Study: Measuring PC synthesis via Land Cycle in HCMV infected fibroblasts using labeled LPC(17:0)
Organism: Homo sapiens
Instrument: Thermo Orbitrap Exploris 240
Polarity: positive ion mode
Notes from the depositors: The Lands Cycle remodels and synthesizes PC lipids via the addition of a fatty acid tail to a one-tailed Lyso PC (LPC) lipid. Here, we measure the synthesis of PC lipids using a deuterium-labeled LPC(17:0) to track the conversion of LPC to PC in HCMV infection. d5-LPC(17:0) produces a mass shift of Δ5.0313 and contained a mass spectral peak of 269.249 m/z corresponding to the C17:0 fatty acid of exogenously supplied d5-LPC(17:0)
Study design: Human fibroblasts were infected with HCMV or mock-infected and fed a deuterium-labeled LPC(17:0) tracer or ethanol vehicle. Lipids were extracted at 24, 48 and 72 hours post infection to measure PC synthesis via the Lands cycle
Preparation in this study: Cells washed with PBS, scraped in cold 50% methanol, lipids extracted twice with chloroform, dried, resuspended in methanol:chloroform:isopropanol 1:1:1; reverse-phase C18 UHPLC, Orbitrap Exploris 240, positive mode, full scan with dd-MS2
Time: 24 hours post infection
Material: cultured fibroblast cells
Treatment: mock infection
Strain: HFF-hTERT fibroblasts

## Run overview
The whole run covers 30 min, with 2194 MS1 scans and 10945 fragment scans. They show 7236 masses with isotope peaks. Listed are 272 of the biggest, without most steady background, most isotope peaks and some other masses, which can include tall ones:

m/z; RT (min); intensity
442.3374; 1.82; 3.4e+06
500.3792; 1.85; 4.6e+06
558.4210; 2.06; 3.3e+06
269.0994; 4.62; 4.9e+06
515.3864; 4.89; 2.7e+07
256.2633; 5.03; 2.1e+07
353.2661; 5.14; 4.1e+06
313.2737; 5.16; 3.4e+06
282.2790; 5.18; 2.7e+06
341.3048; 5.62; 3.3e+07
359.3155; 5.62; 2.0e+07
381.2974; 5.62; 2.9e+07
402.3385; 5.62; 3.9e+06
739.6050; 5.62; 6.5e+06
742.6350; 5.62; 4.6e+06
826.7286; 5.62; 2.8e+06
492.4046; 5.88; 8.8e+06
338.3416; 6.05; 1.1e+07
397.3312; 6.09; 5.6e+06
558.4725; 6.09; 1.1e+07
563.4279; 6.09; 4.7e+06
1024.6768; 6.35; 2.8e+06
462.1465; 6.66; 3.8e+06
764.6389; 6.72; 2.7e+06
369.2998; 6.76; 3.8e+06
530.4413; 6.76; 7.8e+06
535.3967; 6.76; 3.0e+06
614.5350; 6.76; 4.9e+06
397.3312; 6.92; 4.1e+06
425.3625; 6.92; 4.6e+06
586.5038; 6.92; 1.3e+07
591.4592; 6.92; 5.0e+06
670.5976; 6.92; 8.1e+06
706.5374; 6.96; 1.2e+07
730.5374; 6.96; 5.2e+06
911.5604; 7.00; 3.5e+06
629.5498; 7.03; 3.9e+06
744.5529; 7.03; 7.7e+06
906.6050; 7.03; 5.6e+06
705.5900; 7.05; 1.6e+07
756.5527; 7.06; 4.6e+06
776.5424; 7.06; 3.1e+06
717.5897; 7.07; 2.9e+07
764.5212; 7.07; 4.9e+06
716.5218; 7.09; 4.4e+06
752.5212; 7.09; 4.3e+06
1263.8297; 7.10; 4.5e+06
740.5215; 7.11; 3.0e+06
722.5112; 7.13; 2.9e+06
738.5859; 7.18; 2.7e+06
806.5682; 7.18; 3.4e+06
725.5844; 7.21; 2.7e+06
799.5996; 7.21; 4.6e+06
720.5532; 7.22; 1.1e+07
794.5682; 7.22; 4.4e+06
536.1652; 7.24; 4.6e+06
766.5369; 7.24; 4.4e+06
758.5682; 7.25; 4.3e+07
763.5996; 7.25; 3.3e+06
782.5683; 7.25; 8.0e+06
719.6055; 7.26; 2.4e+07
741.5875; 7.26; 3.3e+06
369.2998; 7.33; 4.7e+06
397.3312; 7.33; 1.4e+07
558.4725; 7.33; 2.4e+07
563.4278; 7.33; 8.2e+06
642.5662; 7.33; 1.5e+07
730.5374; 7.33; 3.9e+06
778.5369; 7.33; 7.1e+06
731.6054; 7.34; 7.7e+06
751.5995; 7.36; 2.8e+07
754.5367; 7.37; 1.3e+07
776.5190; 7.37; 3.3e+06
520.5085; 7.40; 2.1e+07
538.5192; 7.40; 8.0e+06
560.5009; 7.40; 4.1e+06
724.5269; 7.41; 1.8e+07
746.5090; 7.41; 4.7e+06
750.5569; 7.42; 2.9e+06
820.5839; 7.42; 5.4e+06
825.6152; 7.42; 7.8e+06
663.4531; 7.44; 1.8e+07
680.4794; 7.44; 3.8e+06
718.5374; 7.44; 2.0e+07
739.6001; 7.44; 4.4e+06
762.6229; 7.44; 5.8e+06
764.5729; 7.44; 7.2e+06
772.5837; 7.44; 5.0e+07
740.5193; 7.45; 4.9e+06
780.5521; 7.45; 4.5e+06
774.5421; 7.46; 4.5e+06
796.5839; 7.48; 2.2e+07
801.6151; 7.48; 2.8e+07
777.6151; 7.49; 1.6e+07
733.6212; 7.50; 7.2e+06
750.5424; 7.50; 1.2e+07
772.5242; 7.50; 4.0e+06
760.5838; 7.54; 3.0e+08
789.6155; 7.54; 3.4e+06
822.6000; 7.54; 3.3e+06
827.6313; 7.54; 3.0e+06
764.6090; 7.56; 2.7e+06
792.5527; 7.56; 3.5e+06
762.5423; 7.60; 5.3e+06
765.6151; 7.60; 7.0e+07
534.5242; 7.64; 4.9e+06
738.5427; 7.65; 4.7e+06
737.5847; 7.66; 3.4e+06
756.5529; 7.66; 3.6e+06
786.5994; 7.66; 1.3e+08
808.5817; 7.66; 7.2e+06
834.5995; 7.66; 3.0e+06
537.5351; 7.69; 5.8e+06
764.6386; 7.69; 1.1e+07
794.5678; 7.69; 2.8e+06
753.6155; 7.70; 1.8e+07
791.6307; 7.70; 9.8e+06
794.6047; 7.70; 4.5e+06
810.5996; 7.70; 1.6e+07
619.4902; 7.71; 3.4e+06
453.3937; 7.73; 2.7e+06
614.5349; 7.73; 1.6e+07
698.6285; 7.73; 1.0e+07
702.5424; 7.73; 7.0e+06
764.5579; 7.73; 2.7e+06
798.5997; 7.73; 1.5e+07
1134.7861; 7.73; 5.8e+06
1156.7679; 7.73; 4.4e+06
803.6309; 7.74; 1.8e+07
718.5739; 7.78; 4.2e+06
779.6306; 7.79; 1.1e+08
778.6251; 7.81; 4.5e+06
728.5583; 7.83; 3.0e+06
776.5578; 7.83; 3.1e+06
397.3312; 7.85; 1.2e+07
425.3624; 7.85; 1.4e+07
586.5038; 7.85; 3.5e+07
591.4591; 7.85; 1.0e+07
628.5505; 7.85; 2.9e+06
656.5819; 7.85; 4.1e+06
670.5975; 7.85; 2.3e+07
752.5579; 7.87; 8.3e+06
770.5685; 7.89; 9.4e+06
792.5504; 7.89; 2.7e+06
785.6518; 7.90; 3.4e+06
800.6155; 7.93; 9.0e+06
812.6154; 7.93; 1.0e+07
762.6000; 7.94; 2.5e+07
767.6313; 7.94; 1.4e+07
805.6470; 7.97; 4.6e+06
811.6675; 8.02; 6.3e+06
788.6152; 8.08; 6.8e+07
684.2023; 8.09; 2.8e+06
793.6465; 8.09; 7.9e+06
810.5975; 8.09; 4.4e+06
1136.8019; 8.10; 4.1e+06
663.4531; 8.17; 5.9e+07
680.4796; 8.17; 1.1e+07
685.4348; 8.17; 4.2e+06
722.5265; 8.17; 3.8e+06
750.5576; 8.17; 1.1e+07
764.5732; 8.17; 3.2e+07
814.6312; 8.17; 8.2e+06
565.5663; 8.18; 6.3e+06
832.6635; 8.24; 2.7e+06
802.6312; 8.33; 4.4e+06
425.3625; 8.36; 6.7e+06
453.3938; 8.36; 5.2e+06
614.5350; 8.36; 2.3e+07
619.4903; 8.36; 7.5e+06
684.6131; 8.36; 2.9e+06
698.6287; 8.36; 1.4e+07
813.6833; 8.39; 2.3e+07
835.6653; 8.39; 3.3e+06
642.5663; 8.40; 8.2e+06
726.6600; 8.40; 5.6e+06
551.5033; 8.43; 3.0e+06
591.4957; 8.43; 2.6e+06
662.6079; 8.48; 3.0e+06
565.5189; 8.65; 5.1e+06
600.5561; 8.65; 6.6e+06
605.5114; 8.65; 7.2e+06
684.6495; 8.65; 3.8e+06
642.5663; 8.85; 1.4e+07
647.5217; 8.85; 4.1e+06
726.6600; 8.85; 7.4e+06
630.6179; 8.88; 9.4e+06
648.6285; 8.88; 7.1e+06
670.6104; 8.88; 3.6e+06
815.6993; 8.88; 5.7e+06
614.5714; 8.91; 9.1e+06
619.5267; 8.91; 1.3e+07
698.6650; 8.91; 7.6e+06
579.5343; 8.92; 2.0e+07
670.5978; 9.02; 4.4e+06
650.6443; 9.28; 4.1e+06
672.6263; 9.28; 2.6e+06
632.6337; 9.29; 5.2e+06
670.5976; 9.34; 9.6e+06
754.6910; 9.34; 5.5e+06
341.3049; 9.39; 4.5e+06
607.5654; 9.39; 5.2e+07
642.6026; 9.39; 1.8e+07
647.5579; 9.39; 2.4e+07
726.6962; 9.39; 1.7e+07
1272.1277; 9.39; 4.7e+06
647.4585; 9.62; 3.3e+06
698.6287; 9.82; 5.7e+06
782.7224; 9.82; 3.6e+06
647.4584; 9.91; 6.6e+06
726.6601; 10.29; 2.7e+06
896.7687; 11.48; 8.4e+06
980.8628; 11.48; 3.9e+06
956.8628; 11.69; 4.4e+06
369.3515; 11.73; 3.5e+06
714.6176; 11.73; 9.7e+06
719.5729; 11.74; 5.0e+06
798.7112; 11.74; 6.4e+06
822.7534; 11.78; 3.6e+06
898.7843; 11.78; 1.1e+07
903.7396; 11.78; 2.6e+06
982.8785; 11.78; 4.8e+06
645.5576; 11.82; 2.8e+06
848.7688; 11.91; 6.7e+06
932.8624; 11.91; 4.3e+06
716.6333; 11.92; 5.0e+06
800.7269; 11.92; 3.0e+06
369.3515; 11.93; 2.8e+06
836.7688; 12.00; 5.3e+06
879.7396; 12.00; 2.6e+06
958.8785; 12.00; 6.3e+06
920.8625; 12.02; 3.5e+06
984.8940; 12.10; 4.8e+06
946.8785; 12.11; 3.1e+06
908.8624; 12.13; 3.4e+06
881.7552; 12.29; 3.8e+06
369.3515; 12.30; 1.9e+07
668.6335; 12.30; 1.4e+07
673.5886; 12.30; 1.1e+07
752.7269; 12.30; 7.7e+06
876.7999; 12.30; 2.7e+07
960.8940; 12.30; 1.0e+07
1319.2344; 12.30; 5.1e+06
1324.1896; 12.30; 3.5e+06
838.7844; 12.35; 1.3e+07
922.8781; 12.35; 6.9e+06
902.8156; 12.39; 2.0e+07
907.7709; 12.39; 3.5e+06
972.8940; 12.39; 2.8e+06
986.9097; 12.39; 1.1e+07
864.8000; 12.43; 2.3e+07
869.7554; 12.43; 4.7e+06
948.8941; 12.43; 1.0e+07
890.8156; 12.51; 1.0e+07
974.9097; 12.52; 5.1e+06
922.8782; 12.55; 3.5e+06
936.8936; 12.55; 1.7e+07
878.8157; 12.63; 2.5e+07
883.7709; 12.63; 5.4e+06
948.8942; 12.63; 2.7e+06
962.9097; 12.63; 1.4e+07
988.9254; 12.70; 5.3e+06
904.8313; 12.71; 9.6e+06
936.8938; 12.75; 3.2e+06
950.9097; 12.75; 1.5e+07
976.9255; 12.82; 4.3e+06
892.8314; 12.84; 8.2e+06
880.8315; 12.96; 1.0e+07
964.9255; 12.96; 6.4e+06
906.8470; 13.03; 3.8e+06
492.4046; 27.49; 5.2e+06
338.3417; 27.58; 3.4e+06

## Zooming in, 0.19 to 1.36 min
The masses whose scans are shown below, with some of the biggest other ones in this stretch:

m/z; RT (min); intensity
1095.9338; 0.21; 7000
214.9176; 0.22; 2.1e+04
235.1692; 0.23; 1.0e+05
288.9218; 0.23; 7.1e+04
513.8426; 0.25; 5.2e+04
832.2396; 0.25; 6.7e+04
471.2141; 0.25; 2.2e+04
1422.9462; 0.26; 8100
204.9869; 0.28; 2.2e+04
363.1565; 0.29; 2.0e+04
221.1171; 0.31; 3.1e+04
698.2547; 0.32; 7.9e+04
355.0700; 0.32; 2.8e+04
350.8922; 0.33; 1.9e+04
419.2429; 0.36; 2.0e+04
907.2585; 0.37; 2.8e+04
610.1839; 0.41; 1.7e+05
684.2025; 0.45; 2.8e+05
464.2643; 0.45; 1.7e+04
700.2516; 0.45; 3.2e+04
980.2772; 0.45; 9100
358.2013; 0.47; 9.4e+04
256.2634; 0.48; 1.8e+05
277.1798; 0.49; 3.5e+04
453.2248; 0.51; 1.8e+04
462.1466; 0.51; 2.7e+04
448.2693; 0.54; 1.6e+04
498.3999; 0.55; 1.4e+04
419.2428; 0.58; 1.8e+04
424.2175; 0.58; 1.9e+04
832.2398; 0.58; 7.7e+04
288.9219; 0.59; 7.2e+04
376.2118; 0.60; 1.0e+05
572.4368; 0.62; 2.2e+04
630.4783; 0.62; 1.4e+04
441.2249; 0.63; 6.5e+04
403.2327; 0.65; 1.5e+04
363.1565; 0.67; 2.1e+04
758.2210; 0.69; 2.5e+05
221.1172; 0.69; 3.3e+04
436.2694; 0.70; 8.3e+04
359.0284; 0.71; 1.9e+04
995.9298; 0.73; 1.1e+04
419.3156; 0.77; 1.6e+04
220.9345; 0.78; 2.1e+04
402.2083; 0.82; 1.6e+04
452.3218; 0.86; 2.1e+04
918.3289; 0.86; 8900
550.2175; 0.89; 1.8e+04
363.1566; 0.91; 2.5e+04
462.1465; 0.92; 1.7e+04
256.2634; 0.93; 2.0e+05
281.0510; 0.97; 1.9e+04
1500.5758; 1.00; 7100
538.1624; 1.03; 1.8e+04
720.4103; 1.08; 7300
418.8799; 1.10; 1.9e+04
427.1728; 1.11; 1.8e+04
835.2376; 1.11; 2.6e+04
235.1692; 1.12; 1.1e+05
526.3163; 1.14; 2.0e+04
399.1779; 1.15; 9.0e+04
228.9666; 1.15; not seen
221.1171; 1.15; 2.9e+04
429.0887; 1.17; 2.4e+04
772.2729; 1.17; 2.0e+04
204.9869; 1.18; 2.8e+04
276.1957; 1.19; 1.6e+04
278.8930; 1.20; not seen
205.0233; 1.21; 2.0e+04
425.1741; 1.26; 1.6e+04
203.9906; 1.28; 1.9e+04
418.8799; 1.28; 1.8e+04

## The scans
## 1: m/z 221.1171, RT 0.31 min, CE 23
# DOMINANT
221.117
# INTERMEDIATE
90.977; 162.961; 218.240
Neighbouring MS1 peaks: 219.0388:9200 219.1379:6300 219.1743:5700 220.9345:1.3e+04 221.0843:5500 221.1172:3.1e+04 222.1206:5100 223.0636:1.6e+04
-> Tentative composition C13H17O3+. May be an in-source fragment.

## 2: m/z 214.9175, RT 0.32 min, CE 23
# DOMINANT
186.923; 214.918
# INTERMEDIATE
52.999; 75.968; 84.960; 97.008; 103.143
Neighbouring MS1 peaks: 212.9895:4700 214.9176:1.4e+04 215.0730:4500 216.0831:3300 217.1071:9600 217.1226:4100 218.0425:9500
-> Tentative composition C5HClNaO4S+. This scan alone may not settle the call.

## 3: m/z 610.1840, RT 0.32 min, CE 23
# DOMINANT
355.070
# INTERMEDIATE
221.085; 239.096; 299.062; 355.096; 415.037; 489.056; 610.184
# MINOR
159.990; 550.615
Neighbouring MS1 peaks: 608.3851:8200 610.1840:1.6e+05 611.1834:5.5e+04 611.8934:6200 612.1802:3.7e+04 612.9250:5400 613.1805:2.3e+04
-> Reads as siloxane background ion. Estimated probability 0.95.

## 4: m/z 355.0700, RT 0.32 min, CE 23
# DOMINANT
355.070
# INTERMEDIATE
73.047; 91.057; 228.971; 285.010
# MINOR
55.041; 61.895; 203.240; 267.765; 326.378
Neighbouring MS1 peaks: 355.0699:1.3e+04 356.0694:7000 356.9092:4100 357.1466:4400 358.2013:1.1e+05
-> Reads as siloxane background ion. Estimated probability 0.95.

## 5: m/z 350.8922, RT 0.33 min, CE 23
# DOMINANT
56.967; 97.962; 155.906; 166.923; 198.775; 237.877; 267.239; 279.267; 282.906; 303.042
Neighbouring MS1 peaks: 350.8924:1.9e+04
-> Reads as inorganic or metal-containing ion. Estimated probability 0.65.

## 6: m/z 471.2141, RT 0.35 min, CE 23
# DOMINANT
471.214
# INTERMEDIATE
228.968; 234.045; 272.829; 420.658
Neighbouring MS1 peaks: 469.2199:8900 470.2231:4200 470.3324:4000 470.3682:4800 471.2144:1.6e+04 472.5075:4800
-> Tentative composition C25H36KO6+.

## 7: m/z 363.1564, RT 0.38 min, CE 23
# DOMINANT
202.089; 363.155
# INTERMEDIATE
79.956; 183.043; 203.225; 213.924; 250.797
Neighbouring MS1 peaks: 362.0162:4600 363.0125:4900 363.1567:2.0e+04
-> Tentative composition C21H24NaO4+. Another ion of the same compound would help confirm this. Some main peaks are unassigned, so the spectrum may be mixed.

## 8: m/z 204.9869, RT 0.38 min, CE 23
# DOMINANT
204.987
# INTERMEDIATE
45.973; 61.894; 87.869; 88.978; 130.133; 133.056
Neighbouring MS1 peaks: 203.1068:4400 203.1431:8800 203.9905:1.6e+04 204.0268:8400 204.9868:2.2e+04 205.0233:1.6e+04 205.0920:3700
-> Reads as inorganic or metal-containing ion. Estimated probability 0.65.

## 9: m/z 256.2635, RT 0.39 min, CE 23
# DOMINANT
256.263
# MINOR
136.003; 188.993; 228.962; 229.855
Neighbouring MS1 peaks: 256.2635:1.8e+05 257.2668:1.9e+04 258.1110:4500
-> Tentative composition C16H34NO+.

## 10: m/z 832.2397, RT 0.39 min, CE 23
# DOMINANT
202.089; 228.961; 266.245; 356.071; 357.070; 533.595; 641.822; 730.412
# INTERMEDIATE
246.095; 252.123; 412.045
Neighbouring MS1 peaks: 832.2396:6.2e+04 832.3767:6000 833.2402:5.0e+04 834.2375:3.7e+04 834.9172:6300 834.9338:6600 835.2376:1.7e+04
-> Reads as siloxane background ion. This scan alone may not settle the call. Estimated probability 0.93.

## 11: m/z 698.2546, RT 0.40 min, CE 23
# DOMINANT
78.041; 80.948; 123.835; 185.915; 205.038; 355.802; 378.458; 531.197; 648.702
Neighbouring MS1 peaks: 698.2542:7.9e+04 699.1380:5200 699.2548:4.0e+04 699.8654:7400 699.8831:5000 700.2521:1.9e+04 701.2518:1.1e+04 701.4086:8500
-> Reads as siloxane background ion. This scan alone may not settle the call. Estimated probability 0.93.

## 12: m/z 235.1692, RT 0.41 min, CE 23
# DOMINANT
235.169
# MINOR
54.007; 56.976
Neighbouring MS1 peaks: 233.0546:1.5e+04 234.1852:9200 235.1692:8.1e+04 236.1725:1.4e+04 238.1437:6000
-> Tentative composition C15H23O2+. This scan alone may not settle the call.

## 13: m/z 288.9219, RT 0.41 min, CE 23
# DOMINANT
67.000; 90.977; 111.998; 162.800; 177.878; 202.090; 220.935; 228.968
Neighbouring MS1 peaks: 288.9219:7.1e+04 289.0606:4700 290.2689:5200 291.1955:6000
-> Reads as inorganic or metal-containing ion. Estimated probability 0.65.

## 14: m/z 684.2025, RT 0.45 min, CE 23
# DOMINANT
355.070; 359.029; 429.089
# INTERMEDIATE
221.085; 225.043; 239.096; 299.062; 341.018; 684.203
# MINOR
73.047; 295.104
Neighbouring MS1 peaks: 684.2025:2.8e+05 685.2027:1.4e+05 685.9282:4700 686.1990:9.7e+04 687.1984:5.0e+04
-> Reads as siloxane background ion. Estimated probability 0.95.

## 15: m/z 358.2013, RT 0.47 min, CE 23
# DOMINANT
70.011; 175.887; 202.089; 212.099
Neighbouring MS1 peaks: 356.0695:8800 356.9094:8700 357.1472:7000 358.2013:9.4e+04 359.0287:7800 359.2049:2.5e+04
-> Tentative composition C21H28NO4+. This scan alone may not settle the call. Some main peaks are unassigned, so the spectrum may be mixed.

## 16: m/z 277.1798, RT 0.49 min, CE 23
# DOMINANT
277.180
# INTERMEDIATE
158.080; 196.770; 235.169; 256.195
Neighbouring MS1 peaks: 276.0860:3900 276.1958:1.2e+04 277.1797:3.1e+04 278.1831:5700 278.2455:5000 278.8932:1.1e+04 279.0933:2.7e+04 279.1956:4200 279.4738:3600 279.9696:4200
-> Composition C17H25O3+; not identified further.

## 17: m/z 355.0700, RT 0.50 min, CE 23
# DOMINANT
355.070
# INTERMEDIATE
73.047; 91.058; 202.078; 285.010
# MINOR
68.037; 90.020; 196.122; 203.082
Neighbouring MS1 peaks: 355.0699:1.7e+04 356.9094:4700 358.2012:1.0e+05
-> Reads as siloxane background ion. Estimated probability 0.95.

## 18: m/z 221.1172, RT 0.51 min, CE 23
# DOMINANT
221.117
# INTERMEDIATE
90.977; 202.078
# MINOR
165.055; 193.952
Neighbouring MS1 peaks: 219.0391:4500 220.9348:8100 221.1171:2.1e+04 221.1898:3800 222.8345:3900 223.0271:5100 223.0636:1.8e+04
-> Tentative composition C13H17O3+. May be an in-source fragment.

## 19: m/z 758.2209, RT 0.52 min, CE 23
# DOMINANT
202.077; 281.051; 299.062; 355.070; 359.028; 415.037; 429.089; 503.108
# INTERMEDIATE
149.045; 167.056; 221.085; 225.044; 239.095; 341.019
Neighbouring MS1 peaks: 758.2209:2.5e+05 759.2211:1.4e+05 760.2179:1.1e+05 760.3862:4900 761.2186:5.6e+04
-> Unknown.

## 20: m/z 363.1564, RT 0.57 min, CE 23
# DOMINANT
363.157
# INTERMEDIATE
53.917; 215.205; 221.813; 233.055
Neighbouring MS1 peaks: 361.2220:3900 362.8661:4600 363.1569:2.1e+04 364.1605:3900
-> Tentative composition C21H24NaO4+. Another ion of the same compound would help confirm this.

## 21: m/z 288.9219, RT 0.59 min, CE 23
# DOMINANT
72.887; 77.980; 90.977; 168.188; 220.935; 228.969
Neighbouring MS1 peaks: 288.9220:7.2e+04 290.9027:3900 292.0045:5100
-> Reads as inorganic or metal-containing ion. Estimated probability 0.65.

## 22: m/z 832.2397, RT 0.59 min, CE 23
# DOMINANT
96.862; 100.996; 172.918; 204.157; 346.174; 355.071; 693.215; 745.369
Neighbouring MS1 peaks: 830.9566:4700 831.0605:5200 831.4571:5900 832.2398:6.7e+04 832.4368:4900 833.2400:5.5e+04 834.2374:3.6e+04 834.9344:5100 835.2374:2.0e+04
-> Reads as siloxane background ion. This scan alone may not settle the call. Estimated probability 0.93.

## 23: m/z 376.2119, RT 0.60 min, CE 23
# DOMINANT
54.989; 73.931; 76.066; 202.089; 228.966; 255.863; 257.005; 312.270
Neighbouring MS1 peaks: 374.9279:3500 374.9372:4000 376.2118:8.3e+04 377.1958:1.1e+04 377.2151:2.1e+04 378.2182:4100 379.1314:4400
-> Tentative composition C21H30NO5+. This scan alone may not settle the call. Some main peaks are unassigned, so the spectrum may be mixed.

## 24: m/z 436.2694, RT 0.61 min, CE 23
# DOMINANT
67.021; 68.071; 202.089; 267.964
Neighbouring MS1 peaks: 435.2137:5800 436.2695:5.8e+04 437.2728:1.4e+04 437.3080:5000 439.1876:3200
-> Tentative composition C24H38NO6+. This scan alone may not settle the call. Some main peaks are unassigned, so the spectrum may be mixed.

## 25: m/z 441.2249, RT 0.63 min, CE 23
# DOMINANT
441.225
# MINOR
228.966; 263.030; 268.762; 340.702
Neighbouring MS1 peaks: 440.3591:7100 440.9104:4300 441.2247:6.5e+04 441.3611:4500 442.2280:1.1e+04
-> Tentative composition C24H34NaO6+. Another ion of the same compound would help confirm this.

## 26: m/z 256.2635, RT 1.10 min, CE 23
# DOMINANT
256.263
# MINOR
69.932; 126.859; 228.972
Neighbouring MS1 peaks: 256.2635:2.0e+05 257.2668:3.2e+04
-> Tentative composition C16H34NO+.

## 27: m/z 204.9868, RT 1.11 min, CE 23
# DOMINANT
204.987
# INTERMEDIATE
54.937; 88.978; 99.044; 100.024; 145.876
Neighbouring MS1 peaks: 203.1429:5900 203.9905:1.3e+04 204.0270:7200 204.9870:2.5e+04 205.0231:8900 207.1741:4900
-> Reads as inorganic or metal-containing ion. Estimated probability 0.65.

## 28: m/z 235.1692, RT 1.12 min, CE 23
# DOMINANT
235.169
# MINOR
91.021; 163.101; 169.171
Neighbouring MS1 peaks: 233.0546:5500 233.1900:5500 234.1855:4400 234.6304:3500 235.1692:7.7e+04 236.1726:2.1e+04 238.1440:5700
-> Tentative composition C15H23O2+. This scan alone may not settle the call.

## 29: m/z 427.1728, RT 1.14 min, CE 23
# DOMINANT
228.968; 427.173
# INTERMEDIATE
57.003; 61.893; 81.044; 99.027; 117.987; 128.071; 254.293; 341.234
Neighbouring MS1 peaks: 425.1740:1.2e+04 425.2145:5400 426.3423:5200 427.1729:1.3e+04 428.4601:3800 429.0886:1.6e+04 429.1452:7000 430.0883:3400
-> No confident match or formula.

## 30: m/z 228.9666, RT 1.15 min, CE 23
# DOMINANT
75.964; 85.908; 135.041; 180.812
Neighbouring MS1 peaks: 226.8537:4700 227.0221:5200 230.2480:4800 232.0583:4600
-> Reads as inorganic or metal-containing ion. Estimated probability 0.65.

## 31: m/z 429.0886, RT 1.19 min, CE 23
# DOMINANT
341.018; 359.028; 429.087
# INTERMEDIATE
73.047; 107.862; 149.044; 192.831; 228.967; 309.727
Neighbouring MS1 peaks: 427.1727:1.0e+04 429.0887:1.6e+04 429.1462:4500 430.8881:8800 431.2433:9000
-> Reads as siloxane background ion. Estimated probability 0.95.

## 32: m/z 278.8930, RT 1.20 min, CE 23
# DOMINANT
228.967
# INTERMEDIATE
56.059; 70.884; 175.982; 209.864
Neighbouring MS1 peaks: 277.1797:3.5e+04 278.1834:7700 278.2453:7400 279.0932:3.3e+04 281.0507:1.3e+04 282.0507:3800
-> Reads as inorganic or metal-containing ion. Estimated probability 0.65.

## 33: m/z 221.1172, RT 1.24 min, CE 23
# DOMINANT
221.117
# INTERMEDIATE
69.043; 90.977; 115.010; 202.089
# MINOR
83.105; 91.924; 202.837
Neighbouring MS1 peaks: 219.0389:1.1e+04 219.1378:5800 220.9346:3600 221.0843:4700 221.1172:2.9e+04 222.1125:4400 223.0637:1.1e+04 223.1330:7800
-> Tentative composition C13H17O3+. May be an in-source fragment.

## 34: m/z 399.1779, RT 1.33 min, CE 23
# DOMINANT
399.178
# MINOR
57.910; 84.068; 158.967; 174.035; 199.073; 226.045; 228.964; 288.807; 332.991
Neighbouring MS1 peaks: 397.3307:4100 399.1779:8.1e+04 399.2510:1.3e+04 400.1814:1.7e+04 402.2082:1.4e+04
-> Tentative composition C21H28NaO6+. Another ion of the same compound would help confirm this.

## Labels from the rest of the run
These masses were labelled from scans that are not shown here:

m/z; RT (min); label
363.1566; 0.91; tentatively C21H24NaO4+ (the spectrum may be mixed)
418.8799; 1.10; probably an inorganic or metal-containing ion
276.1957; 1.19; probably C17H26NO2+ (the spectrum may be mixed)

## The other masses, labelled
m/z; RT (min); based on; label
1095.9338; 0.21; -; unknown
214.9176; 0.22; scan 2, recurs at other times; tentatively C5HClNaO4S+ (perhaps background, or a peak's tail)
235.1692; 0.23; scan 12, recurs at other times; tentatively C15H23O2+ (perhaps background, or a peak's tail)
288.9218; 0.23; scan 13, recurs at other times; probably an inorganic or metal-containing ion (perhaps background, or a peak's tail)
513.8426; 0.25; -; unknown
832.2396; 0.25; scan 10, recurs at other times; probably a siloxane background ion (perhaps background, or a peak's tail)
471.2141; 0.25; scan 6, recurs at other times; tentatively C25H36KO6+ (perhaps background, or a peak's tail)
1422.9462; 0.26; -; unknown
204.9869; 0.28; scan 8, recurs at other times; probably an inorganic or metal-containing ion (perhaps background, or a peak's tail)
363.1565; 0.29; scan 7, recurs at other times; tentatively C21H24NaO4+ (the spectrum may be mixed) (perhaps background, or a peak's tail)
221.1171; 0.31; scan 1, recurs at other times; tentatively C13H17O3+ (perhaps background, or a peak's tail)
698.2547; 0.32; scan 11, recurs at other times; probably a siloxane background ion (perhaps background, or a peak's tail)
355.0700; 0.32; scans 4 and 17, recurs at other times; probably a siloxane background ion (perhaps background, or a peak's tail)
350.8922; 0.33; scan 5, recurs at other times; probably an inorganic or metal-containing ion (perhaps background, or a peak's tail)
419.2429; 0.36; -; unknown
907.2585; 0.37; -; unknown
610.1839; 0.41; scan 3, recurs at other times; probably a siloxane background ion (perhaps background, or a peak's tail)
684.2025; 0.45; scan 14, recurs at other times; probably a siloxane background ion (perhaps background, or a peak's tail)
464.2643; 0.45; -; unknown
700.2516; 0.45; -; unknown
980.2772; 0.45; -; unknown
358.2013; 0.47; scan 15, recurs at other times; tentatively C21H28NO4+ (the spectrum may be mixed) (perhaps background, or a peak's tail)
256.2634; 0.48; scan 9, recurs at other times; tentatively C16H34NO+ (perhaps background, or a peak's tail)
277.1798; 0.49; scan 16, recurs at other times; probably C17H25O3+ (perhaps background, or a peak's tail)
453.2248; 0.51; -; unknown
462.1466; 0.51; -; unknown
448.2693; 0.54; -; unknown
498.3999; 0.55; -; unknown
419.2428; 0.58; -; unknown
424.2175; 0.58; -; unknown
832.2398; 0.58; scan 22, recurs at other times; probably a siloxane background ion (perhaps background, or a peak's tail)
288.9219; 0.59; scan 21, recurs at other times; probably an inorganic or metal-containing ion (perhaps background, or a peak's tail)
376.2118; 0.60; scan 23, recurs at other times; tentatively C21H30NO5+ (the spectrum may be mixed) (perhaps background, or a peak's tail)
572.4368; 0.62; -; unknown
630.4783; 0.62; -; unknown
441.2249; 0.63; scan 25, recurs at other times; tentatively C24H34NaO6+ (perhaps background, or a peak's tail)
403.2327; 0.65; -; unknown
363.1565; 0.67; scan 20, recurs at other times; tentatively C21H24NaO4+ (perhaps background, or a peak's tail)
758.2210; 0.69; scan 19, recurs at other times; unknown (perhaps background, or a peak's tail)
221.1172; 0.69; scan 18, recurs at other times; tentatively C13H17O3+ (perhaps background, or a peak's tail)
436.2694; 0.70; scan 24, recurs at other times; tentatively C24H38NO6+ (the spectrum may be mixed) (perhaps background, or a peak's tail)
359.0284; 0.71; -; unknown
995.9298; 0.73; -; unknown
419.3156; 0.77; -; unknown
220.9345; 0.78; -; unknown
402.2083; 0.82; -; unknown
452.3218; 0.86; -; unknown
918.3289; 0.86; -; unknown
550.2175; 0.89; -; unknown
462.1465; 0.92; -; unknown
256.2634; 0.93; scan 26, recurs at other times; tentatively C16H34NO+ (perhaps background, or a peak's tail)
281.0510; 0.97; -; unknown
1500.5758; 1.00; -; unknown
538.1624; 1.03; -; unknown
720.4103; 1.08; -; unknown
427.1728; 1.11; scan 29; unknown
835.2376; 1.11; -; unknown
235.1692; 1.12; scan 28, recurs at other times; tentatively C15H23O2+ (perhaps background, or a peak's tail)
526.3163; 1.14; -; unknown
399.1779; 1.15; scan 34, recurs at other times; tentatively C21H28NaO6+ (perhaps background, or a peak's tail)
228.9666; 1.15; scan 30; probably an inorganic or metal-containing ion (not in the survey scan, so doubtful)
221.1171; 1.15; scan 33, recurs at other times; tentatively C13H17O3+ (perhaps background, or a peak's tail)
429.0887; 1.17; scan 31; probably a siloxane background ion
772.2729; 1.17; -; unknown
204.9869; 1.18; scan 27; probably an inorganic or metal-containing ion
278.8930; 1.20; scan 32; probably an inorganic or metal-containing ion (not in the survey scan, so doubtful)
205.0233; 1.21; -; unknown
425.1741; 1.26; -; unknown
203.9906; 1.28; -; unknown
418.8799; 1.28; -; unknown